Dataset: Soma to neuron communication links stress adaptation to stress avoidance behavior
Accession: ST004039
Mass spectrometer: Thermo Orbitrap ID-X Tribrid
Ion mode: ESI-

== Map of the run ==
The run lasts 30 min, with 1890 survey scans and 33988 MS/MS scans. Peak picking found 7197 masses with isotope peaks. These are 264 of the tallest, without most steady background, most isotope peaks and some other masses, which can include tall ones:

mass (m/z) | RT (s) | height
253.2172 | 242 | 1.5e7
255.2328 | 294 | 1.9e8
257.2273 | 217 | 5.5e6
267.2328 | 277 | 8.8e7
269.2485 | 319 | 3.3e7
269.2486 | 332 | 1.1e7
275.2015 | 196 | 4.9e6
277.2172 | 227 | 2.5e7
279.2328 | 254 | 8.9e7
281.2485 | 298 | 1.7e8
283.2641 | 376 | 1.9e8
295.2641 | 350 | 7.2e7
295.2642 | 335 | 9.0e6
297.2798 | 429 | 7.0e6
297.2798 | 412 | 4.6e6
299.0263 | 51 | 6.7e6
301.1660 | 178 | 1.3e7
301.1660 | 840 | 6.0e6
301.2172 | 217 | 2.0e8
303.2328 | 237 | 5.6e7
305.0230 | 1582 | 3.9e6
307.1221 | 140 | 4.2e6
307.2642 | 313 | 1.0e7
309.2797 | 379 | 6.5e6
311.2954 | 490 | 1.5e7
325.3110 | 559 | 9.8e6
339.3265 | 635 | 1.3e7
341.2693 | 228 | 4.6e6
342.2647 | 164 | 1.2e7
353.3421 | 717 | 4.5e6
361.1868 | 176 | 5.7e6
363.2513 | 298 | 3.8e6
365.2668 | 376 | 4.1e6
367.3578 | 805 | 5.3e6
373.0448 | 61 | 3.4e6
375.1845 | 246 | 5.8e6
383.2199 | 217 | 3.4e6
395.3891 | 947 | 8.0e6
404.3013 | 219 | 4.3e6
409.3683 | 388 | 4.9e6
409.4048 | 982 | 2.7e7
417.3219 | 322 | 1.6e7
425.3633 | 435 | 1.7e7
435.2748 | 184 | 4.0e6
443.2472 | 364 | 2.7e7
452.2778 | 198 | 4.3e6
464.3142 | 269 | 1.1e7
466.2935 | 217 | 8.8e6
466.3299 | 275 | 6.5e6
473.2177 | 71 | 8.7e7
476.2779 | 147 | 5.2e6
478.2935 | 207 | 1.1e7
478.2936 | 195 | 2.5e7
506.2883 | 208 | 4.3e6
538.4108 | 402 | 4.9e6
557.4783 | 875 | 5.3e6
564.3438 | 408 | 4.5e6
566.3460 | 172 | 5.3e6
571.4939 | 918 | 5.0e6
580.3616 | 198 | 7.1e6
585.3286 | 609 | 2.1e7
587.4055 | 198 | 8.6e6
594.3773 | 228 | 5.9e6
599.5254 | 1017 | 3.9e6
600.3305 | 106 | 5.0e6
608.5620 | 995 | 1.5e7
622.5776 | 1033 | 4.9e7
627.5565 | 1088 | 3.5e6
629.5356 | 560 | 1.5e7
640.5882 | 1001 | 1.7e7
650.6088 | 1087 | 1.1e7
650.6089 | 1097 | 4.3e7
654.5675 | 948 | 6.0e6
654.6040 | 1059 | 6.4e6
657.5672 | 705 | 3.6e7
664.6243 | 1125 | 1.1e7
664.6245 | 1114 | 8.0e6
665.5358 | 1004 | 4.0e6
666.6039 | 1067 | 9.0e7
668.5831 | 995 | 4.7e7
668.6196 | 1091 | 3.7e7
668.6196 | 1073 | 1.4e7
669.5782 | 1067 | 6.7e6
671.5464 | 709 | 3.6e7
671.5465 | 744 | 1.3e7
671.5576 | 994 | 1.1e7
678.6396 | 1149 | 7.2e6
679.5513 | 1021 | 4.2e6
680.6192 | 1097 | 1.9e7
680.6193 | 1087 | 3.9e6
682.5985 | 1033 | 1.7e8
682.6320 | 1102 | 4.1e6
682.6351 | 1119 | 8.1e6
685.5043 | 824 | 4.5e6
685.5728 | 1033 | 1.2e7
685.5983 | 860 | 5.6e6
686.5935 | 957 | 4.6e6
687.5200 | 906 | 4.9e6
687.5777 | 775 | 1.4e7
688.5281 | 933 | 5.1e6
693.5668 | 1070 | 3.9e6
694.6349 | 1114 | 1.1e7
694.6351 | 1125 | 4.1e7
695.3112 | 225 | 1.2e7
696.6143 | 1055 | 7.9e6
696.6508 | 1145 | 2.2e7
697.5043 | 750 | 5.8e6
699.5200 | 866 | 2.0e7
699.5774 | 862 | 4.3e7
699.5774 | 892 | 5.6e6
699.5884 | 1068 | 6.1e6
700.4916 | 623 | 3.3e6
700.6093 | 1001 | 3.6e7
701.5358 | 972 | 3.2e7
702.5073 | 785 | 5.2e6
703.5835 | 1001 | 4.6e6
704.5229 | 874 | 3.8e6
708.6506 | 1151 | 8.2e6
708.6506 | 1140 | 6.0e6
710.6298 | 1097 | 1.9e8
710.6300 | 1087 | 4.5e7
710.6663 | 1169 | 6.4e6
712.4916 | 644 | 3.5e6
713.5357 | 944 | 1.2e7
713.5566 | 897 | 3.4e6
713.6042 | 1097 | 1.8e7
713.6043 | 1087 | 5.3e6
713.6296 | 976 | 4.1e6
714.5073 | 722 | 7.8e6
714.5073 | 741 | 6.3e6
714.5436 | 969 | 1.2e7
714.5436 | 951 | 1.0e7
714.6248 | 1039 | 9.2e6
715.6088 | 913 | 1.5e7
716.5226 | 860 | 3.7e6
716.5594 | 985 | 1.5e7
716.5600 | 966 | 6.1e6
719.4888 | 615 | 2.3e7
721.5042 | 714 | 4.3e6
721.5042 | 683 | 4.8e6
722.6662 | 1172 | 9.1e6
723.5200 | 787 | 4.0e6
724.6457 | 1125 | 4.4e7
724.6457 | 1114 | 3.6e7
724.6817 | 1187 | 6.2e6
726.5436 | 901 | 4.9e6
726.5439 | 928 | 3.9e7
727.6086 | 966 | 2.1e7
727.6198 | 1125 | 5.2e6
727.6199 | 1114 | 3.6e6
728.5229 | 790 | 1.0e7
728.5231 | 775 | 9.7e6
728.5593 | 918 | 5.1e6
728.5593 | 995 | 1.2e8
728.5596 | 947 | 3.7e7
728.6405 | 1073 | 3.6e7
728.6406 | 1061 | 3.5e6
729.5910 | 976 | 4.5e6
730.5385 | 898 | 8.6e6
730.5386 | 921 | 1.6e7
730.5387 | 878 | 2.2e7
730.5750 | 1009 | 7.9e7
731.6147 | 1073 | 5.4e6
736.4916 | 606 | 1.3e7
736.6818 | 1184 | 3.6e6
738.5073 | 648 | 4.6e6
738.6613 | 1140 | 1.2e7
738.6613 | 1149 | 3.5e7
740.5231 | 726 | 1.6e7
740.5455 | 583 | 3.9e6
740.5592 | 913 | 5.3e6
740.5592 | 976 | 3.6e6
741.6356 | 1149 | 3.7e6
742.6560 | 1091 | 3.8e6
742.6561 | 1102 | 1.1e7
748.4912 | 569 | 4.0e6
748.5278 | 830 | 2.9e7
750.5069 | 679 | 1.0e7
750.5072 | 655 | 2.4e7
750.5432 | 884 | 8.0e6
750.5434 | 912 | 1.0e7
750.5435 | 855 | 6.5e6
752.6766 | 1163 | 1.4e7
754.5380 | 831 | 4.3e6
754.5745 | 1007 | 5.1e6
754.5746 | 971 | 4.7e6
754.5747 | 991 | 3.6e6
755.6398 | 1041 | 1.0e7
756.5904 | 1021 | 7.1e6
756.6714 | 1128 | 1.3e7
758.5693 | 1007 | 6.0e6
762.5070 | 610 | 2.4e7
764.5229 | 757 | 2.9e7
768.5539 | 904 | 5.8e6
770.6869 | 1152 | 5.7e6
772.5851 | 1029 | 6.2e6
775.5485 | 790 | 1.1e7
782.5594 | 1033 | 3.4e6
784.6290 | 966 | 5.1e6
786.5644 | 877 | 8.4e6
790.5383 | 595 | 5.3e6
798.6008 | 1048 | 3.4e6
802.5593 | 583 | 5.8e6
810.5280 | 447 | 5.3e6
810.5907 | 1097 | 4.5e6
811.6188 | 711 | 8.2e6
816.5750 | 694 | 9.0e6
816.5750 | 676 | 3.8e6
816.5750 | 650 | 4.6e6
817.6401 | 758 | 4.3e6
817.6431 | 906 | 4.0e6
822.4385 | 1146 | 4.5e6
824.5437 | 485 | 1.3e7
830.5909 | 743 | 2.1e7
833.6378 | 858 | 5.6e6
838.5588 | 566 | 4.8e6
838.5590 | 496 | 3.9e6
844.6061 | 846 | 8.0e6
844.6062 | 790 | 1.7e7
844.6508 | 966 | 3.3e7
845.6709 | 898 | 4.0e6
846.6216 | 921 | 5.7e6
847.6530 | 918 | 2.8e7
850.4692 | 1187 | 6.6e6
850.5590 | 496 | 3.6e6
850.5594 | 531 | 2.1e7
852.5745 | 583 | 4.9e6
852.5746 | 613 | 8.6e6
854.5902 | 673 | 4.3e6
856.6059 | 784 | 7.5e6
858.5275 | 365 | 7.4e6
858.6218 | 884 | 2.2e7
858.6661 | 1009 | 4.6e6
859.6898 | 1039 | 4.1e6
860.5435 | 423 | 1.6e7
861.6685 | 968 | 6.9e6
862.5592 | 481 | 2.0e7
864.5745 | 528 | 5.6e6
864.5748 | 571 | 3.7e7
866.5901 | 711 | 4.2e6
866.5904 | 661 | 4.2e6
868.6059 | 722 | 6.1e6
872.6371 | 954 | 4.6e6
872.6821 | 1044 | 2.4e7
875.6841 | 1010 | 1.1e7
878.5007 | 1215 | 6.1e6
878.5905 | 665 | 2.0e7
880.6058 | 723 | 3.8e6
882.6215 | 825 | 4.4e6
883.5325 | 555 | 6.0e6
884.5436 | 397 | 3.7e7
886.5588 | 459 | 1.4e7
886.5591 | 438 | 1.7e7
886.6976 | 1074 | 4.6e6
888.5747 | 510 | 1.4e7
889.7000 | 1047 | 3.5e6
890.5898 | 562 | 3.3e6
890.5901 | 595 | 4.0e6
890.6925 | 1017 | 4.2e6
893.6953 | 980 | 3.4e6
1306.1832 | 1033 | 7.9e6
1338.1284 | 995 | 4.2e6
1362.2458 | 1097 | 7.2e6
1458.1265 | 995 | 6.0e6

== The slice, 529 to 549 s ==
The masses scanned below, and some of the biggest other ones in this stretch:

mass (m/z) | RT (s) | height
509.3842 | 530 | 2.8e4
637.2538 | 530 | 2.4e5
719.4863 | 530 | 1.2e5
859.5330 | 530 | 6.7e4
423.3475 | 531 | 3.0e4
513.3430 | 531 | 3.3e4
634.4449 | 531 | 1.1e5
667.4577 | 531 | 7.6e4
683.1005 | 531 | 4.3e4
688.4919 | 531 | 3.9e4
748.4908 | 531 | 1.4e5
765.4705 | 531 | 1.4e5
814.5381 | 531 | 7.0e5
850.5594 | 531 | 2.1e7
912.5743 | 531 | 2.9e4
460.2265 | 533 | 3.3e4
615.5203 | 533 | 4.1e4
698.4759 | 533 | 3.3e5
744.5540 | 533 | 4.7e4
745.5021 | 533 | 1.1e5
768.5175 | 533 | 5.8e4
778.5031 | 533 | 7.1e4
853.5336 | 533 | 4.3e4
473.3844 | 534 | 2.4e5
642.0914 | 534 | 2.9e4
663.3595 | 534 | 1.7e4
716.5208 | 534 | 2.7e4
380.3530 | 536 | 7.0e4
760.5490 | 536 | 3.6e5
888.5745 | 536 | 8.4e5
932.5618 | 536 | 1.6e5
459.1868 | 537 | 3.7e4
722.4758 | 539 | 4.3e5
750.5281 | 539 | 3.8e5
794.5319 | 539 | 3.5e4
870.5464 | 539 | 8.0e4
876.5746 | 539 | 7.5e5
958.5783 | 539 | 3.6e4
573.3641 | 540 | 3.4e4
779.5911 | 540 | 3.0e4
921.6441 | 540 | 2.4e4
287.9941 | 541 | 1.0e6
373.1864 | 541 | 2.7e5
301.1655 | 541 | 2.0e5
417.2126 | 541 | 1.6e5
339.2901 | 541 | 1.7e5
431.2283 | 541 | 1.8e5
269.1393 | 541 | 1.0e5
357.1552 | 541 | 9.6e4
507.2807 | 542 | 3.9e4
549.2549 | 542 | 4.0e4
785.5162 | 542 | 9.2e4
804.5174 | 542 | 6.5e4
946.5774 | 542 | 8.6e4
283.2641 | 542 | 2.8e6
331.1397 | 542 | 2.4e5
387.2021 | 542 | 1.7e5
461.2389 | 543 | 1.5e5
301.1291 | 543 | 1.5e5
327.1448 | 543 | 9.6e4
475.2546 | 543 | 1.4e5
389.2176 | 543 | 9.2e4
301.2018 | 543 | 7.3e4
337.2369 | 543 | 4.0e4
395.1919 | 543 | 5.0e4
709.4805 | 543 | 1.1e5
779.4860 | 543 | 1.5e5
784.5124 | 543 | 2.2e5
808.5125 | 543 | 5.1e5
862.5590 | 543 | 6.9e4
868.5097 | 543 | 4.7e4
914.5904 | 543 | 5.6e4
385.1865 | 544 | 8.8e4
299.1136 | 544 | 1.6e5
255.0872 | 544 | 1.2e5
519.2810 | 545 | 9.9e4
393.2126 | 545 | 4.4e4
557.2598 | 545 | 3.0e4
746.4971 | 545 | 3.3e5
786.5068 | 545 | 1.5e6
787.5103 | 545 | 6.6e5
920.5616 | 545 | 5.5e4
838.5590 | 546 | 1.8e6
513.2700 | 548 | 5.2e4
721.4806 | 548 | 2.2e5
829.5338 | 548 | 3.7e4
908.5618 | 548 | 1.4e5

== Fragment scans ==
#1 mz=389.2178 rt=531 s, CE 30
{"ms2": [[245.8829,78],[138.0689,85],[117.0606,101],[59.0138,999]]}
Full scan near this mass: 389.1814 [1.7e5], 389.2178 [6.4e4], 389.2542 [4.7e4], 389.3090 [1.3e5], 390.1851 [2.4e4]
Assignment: Best ion formula, uncertain: C19H33O8-. (p = 0.56) The spectrum may be mixed.
Peak formulas, by exact mass:
- 59.0138 = C2H3O2-

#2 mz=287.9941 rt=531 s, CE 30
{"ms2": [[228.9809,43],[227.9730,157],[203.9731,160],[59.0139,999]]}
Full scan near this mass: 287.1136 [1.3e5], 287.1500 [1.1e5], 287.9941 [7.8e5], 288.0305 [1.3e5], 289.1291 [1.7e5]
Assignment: Precursor loses C2H4O2 to 227.9730. Formula candidates: C8H8N3O5P2-, score 0.66; C6H11NO8PS-, score 0.28. Top candidate: [M-H]- of C8H9N3O5P2. Assuming C8H8N3O5P2-: assigned ions: 227.9730 C6H4N3O3P2-, 203.9731 C4H4N3O3P2-, 59.0139 C2H3O2-.

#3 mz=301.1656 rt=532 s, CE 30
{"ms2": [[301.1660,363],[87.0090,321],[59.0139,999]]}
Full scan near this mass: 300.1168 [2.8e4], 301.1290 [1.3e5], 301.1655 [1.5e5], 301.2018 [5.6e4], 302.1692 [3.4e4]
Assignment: The ion is C15H25O6-. (p = 1.00).
Peak formulas, by exact mass:
- 59.0139 = C2H3O2-
- 87.0090 = C3H3O3-
- 301.1660 = precursor

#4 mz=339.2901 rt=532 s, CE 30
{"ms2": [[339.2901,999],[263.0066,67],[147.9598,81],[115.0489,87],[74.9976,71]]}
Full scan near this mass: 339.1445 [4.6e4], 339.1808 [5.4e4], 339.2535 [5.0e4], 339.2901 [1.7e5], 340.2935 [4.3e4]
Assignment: Best ion formula, uncertain: C21H39O3-. The spectrum may be mixed.

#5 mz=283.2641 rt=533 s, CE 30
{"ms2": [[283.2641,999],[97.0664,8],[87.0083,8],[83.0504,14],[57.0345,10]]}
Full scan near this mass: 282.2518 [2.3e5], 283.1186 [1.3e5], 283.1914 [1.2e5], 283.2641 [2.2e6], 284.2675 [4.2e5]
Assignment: The ion is C18H35O2-. Possibly formed in the source. (p = 0.98).
Peak formulas, by exact mass:
- 57.0345 = C3H5O-
- 83.0504 = C5H7O-
- 97.0664 = C6H9O- loss of C12H26O
- 283.2641 = precursor

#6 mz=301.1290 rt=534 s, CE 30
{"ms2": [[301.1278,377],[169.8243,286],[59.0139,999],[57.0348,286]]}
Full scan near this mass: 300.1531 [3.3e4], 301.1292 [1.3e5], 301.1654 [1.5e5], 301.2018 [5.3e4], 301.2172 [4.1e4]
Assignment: Best ion formula, uncertain: C14H21O7-. (p = 0.90) The spectrum may be mixed.
Peak formulas, by exact mass:
- 57.0348 = C3H5O-
- 59.0139 = C2H3O2-
- 301.1278 = precursor

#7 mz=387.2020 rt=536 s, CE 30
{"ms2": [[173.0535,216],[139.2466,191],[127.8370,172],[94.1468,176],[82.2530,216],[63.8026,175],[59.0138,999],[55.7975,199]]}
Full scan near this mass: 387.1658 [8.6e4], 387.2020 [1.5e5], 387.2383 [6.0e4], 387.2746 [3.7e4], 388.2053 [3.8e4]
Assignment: Best ion formula, uncertain: C19H31O8-. Some main peaks are unassigned, so the spectrum may be mixed. The spectrum may be mixed.

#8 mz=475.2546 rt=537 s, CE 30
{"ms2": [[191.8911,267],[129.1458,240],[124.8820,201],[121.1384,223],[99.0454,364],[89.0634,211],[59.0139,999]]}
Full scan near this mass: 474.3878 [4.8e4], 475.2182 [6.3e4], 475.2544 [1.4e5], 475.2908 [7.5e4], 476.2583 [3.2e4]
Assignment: The ion is C23H39O10-. This scan alone may not settle the call. (p = 0.92).
Peak formulas, by exact mass:
- 59.0139 = C2H3O2-
- 99.0454 = C5H7O2-

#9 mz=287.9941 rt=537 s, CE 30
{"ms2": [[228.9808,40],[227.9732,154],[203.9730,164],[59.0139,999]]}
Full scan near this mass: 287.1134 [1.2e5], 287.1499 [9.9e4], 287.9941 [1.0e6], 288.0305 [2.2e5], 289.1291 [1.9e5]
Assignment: Precursor loses C2H4O2 to 227.9732. Formula candidates: C8H8N3O5P2-, score 0.72; C6H11NO8PS-, score 0.20. Top candidate: [M-H]- of C8H9N3O5P2. Assuming C8H8N3O5P2-: fragments: 227.9732 C6H4N3O3P2-, 203.9730 C4H4N3O3P2-, 59.0139 C2H3O2-.

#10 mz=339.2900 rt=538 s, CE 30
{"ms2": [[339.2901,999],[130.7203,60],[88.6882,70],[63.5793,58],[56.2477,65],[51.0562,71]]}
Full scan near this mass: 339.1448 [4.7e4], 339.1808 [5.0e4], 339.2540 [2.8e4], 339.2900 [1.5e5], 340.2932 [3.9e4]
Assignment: Best ion formula, uncertain: C21H39O3-. This scan alone may not settle the call. The spectrum may be mixed.

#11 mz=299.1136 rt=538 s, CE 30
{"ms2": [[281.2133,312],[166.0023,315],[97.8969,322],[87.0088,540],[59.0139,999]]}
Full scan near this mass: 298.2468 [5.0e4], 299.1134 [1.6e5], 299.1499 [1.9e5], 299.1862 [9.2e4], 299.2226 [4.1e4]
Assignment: Best ion formula, uncertain: C14H19O7-. (p = 0.71) The spectrum may be mixed.
Peak formulas, by exact mass:
- 59.0139 = C2H3O2-
- 87.0088 = C3H3O3-

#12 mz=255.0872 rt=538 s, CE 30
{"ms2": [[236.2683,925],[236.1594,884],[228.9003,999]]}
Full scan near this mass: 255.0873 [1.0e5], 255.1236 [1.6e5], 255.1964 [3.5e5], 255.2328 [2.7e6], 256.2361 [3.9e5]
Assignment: The ion is C12H15O6-. This scan alone may not settle the call. The spectrum may be mixed.

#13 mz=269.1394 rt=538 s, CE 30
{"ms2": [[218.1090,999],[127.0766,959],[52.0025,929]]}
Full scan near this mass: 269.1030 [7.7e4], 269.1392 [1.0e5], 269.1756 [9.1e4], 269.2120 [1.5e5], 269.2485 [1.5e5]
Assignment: Best ion formula, uncertain: C14H21O5-. This scan alone may not settle the call. The spectrum may be mixed.

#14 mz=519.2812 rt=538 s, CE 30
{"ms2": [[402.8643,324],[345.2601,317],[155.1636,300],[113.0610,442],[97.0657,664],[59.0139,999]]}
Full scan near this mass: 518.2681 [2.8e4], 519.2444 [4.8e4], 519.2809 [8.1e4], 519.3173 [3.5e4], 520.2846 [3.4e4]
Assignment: Best ion formula, uncertain: C25H43O11-. Another ion of the same compound would help confirm this. (p = 0.51) The spectrum may be mixed.
Peak formulas, by exact mass:
- 59.0139 = C2H3O2-
- 97.0657 = C6H9O-
- 113.0610 = C6H9O2-

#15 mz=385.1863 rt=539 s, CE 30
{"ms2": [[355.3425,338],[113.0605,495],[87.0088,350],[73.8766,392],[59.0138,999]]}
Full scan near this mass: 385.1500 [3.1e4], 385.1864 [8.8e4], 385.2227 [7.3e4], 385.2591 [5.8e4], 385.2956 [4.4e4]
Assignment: Best ion formula, uncertain: C19H29O8-. This scan alone may not settle the call. (p = 0.83) The spectrum may be mixed.
Peak formulas, by exact mass:
- 59.0138 = C2H3O2-
- 87.0088 = C3H3O3-
- 113.0605 = C6H9O2-

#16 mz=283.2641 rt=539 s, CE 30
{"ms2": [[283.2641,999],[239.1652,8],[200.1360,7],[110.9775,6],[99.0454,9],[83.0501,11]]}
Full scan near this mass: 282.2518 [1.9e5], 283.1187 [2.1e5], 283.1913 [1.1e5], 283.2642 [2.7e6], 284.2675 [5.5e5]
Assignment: Best ion formula, uncertain: C18H35O2-. Possibly formed in the source.

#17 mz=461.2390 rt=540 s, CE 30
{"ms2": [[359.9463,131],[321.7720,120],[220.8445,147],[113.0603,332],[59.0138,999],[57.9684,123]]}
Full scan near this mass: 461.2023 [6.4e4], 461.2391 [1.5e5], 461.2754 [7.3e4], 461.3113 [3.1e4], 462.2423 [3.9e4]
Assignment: Best ion formula, uncertain: C22H37O10-. (p = 0.78) The spectrum may be mixed.
Peak formulas, by exact mass:
- 59.0138 = C2H3O2-
- 113.0603 = C6H9O2-

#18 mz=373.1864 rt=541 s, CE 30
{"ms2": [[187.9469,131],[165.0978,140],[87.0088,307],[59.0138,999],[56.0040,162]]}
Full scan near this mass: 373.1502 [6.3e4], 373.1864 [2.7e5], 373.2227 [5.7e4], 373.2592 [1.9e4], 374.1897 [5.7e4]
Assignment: The ion is C18H29O8-. This scan alone may not settle the call. (p = 0.96).
Peak formulas, by exact mass:
- 59.0138 = C2H3O2-
- 87.0088 = C3H3O3-

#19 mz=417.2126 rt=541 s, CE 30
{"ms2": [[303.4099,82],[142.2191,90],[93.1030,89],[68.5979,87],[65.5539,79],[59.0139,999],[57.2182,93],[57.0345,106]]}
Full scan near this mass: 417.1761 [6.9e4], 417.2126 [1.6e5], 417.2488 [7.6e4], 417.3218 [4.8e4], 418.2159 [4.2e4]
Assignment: Best ion formula, uncertain: C20H33O9-. (p = 0.62) The spectrum may be mixed.
Peak formulas, by exact mass:
- 57.0345 = C3H5O-
- 59.0139 = C2H3O2-

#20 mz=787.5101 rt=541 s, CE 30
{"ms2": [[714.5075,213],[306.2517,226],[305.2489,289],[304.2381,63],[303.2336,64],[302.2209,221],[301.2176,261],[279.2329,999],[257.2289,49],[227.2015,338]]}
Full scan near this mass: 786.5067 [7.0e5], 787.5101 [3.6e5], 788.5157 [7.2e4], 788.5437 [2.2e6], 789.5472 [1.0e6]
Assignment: Lipid PE 40:8 (C45H74NO8P, [M-H]-); chains and positions are not fixed. The selected precursor is its M+1 isotope peak. (p = 0.91)

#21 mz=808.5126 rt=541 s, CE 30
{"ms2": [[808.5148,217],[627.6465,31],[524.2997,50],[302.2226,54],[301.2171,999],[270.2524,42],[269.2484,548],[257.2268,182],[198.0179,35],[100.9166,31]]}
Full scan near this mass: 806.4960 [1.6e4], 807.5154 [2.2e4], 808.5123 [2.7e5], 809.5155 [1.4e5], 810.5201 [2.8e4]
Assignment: Probably PE 38:6, C43H74NO8P, as [M+HCOO]-. (p = 0.72).
Peak formulas, by exact mass:
- 257.2268 = C19H29-
- 269.2484 = C17H33O2-
- 301.2171 = C20H29O2-
- 524.2997 = C24H47NO9P-
- 808.5148 = precursor

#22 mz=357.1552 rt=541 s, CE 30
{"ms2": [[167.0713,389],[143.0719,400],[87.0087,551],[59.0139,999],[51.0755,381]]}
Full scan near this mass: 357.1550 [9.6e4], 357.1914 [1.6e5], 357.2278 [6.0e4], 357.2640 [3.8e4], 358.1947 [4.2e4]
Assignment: Best ion formula, uncertain: C17H25O8-. (p = 0.64) The spectrum may be mixed.
Peak formulas, by exact mass:
- 59.0139 = C2H3O2-
- 87.0087 = C3H3O3-
- 143.0719 = C7H11O3-
- 167.0713 = C9H11O3- loss of C8H14O5

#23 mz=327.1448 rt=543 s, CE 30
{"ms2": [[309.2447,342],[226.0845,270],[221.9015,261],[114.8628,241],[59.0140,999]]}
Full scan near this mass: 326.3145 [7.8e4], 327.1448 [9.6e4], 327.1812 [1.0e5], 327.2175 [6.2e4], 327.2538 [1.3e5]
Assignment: Best ion formula, uncertain: C16H23O7-. (p = 0.69) The spectrum may be mixed.
Peak formulas, by exact mass:
- 59.0140 = C2H3O2-
- 226.0845 = C11H14O5-•

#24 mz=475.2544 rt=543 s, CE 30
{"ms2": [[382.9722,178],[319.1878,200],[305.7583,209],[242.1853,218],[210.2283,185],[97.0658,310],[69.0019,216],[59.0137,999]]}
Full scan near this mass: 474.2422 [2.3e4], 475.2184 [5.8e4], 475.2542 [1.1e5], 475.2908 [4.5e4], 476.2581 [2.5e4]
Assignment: The ion is C23H39O10-. This scan alone may not settle the call. (p = 0.94) The spectrum may be mixed.
Peak formulas, by exact mass:
- 59.0137 = C2H3O2-
- 97.0658 = C6H9O-

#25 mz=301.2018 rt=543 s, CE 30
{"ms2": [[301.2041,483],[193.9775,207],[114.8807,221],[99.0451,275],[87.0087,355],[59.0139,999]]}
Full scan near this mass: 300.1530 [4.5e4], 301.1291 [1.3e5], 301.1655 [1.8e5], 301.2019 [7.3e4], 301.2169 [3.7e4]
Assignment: The ion is C16H29O5-. (p = 0.93).
Peak formulas, by exact mass:
- 59.0139 = C2H3O2-
- 87.0087 = C3H3O3-
- 99.0451 = C5H7O2-
- 301.2041 = precursor

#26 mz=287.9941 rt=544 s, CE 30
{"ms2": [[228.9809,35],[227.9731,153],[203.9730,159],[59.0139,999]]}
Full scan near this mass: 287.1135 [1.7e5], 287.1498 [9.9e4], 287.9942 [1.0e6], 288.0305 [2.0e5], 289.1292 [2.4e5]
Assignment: Precursor loses C2H4O2 to 227.9731. Formula candidates: C8H8N3O5P2-, score 0.67; C6H11NO8PS-, score 0.29. Top candidate: [M-H]- of C8H9N3O5P2. Assuming C8H8N3O5P2-: peaks explained: 227.9731 C6H4N3O3P2-, 203.9730 C4H4N3O3P2-, 59.0139 C2H3O2-.

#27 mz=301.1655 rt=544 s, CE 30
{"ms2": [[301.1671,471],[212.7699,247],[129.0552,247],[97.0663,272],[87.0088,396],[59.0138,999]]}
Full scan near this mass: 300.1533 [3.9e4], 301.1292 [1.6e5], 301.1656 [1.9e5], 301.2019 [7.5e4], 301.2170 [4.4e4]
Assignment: The ion is C15H25O6-. (p = 0.99).
Peak formulas, by exact mass:
- 59.0138 = C2H3O2-
- 87.0088 = C3H3O3-
- 97.0663 = C6H9O-
- 129.0552 = C6H9O3- loss of C9H16O3
- 301.1671 = precursor

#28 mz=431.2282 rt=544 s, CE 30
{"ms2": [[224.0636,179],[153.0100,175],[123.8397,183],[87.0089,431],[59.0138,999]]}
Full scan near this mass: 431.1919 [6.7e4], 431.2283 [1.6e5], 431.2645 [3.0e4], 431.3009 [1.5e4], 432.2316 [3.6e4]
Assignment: The ion is C21H35O9-. This scan alone may not settle the call. (p = 0.96).
Peak formulas, by exact mass:
- 59.0138 = C2H3O2-
- 87.0089 = C3H3O3-

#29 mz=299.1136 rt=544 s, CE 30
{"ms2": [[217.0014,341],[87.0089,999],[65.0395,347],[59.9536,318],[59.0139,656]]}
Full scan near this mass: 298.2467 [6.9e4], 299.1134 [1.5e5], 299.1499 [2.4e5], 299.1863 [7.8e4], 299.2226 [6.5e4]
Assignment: Best ion formula, uncertain: C14H19O7-. (p = 0.64) The spectrum may be mixed.
Peak formulas, by exact mass:
- 59.0139 = C2H3O2-
- 65.0395 = C5H5-
- 87.0089 = C3H3O3-

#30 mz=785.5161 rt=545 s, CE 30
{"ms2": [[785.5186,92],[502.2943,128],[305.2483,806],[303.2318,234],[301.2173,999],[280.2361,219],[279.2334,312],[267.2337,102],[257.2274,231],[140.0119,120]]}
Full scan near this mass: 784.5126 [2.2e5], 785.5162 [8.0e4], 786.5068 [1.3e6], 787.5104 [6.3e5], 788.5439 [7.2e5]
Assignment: Best ion formula, uncertain: C42H75NO10P-. The selected precursor is its M+1 isotope peak. (p = 0.72)

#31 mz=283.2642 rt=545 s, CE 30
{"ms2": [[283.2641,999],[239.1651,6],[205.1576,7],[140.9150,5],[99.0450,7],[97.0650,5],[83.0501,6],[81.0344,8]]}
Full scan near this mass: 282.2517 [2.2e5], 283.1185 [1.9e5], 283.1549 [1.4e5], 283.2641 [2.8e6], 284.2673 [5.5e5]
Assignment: The ion is C18H35O2-. This scan alone may not settle the call. (p = 0.94).
Peak formulas, by exact mass:
- 81.0344 = C5H5O-
- 83.0501 = C5H7O-
- 97.0650 = C6H9O- loss of C12H26O
- 99.0450 = C5H7O2- loss of C13H28
- 283.2641 = precursor

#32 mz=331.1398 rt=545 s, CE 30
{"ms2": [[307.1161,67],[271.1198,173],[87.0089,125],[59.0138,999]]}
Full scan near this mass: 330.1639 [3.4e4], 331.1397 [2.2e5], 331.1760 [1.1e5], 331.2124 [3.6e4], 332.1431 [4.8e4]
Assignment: The ion is C15H23O8-. (p = 0.99).
Peak formulas, by exact mass:
- 59.0138 = C2H3O2-
- 87.0089 = C3H3O3-

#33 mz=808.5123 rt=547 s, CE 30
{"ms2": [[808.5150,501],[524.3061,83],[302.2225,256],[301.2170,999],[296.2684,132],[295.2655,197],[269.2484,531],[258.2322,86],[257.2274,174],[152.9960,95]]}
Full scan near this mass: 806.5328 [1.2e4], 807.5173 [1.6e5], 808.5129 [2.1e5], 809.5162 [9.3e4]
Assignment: Probably PE 38:6, C43H74NO8P, as [M+HCOO]-. (p = 0.71).
Peak formulas, by exact mass:
- 152.9960 = C3H6O5P-
- 257.2274 = C19H29-
- 269.2484 = C17H33O2-
- 301.2170 = C20H29O2-
- 808.5150 = precursor

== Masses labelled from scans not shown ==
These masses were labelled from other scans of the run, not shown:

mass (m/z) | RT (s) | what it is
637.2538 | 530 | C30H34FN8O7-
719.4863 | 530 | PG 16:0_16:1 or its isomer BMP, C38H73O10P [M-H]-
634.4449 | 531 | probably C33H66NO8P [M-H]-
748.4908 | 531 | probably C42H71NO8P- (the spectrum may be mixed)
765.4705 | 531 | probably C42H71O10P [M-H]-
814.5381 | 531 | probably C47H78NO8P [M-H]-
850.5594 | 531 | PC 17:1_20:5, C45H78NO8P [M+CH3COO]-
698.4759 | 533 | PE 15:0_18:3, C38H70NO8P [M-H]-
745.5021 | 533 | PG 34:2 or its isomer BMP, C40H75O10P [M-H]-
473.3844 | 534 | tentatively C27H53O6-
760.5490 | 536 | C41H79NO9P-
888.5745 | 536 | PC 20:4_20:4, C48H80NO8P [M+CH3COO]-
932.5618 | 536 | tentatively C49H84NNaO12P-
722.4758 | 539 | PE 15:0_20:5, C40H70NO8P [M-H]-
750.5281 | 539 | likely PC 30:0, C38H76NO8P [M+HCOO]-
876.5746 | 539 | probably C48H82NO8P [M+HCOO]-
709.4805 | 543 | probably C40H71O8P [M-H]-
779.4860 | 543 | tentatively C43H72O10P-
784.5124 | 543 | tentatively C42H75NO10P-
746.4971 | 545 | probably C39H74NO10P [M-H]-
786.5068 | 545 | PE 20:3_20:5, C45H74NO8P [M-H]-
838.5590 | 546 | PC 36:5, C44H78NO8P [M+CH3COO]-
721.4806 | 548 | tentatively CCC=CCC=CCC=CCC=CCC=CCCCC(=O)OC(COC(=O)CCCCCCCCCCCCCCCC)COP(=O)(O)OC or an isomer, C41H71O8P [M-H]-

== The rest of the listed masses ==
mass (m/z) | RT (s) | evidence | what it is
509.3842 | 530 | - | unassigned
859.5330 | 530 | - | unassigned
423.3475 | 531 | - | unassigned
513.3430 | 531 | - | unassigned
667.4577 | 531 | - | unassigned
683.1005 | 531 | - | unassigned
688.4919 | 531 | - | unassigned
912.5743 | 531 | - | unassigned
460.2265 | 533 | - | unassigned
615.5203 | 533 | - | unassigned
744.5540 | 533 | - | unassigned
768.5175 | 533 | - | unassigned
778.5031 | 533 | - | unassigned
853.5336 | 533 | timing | probably [M+NO3]- of the molecule that gives 850.5594 (PC 17:1_20:5)
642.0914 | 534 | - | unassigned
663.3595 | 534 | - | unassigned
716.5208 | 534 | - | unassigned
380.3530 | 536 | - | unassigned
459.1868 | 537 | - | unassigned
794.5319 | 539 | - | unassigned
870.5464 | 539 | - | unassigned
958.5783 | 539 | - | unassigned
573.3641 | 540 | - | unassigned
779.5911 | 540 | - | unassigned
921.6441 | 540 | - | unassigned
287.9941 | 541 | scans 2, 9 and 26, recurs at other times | unassigned (perhaps background, or a peak's tail)
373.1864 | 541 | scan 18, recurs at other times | probably C18H29O8- (perhaps background, or a peak's tail)
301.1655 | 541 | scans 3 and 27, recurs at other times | C15H25O6- (perhaps background, or a peak's tail)
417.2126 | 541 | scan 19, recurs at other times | tentatively C20H33O9- (the spectrum may be mixed) (perhaps background, or a peak's tail)
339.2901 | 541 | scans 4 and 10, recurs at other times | tentatively C21H39O3- (the spectrum may be mixed) (perhaps background, or a peak's tail)
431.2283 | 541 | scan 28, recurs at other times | probably C21H35O9- (perhaps background, or a peak's tail)
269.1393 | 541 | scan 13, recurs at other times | tentatively C14H21O5- (the spectrum may be mixed) (perhaps background, or a peak's tail)
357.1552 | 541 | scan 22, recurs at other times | tentatively C17H25O8- (the spectrum may be mixed) (perhaps background, or a peak's tail)
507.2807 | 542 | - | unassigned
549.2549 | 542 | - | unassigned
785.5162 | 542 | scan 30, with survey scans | probably an isotope peak of 784.5124
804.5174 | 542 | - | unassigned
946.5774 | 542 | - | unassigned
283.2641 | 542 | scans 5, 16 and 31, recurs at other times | C18H35O2- (perhaps background, or a peak's tail)
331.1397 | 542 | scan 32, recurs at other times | C15H23O8- (perhaps background, or a peak's tail)
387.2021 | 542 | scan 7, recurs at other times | tentatively C19H31O8- (the spectrum may be mixed) (perhaps background, or a peak's tail)
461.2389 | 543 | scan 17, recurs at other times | tentatively C22H37O10- (the spectrum may be mixed) (perhaps background, or a peak's tail)
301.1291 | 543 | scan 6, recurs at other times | tentatively C14H21O7- (the spectrum may be mixed) (perhaps background, or a peak's tail)
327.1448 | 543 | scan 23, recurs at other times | tentatively C16H23O7- (the spectrum may be mixed) (perhaps background, or a peak's tail)
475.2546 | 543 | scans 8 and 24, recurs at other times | probably C23H39O10- (perhaps background, or a peak's tail)
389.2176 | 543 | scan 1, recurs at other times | tentatively C19H33O8- (the spectrum may be mixed) (perhaps background, or a peak's tail)
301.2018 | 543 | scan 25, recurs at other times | C16H29O5- (perhaps background, or a peak's tail)
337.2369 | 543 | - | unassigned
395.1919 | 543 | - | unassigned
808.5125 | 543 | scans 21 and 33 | likely PE 38:6, C43H74NO8P [M+HCOO]-
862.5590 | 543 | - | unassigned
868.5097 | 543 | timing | probably [M-H+CH3COONa]- of the molecule that gives 786.5068 (PE 20:3_20:5)
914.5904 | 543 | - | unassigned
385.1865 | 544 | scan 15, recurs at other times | tentatively C19H29O8- (the spectrum may be mixed) (perhaps background, or a peak's tail)
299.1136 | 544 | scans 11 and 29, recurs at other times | tentatively C14H19O7- (the spectrum may be mixed) (perhaps background, or a peak's tail)
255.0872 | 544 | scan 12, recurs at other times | probably C12H15O6- (the spectrum may be mixed) (perhaps background, or a peak's tail)
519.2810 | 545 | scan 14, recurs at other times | tentatively C25H43O11- (the spectrum may be mixed) (perhaps background, or a peak's tail)
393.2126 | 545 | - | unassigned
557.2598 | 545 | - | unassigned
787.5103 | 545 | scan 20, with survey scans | probably an isotope peak of 786.5068
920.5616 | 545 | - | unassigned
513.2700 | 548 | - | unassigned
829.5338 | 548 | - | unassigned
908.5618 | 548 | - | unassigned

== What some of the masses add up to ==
- At 531 s, 2 masses probably come from one molecule, PC 17:1_20:5 (C45H78NO8P): 850.5594 [M+CH3COO]- and 853.5336 [M+NO3]-.
- At 545 s, 2 masses probably come from one molecule, PE 20:3_20:5 (C45H74NO8P): 786.5068 [M-H]- and 868.5097 [M-H+CH3COONa]-.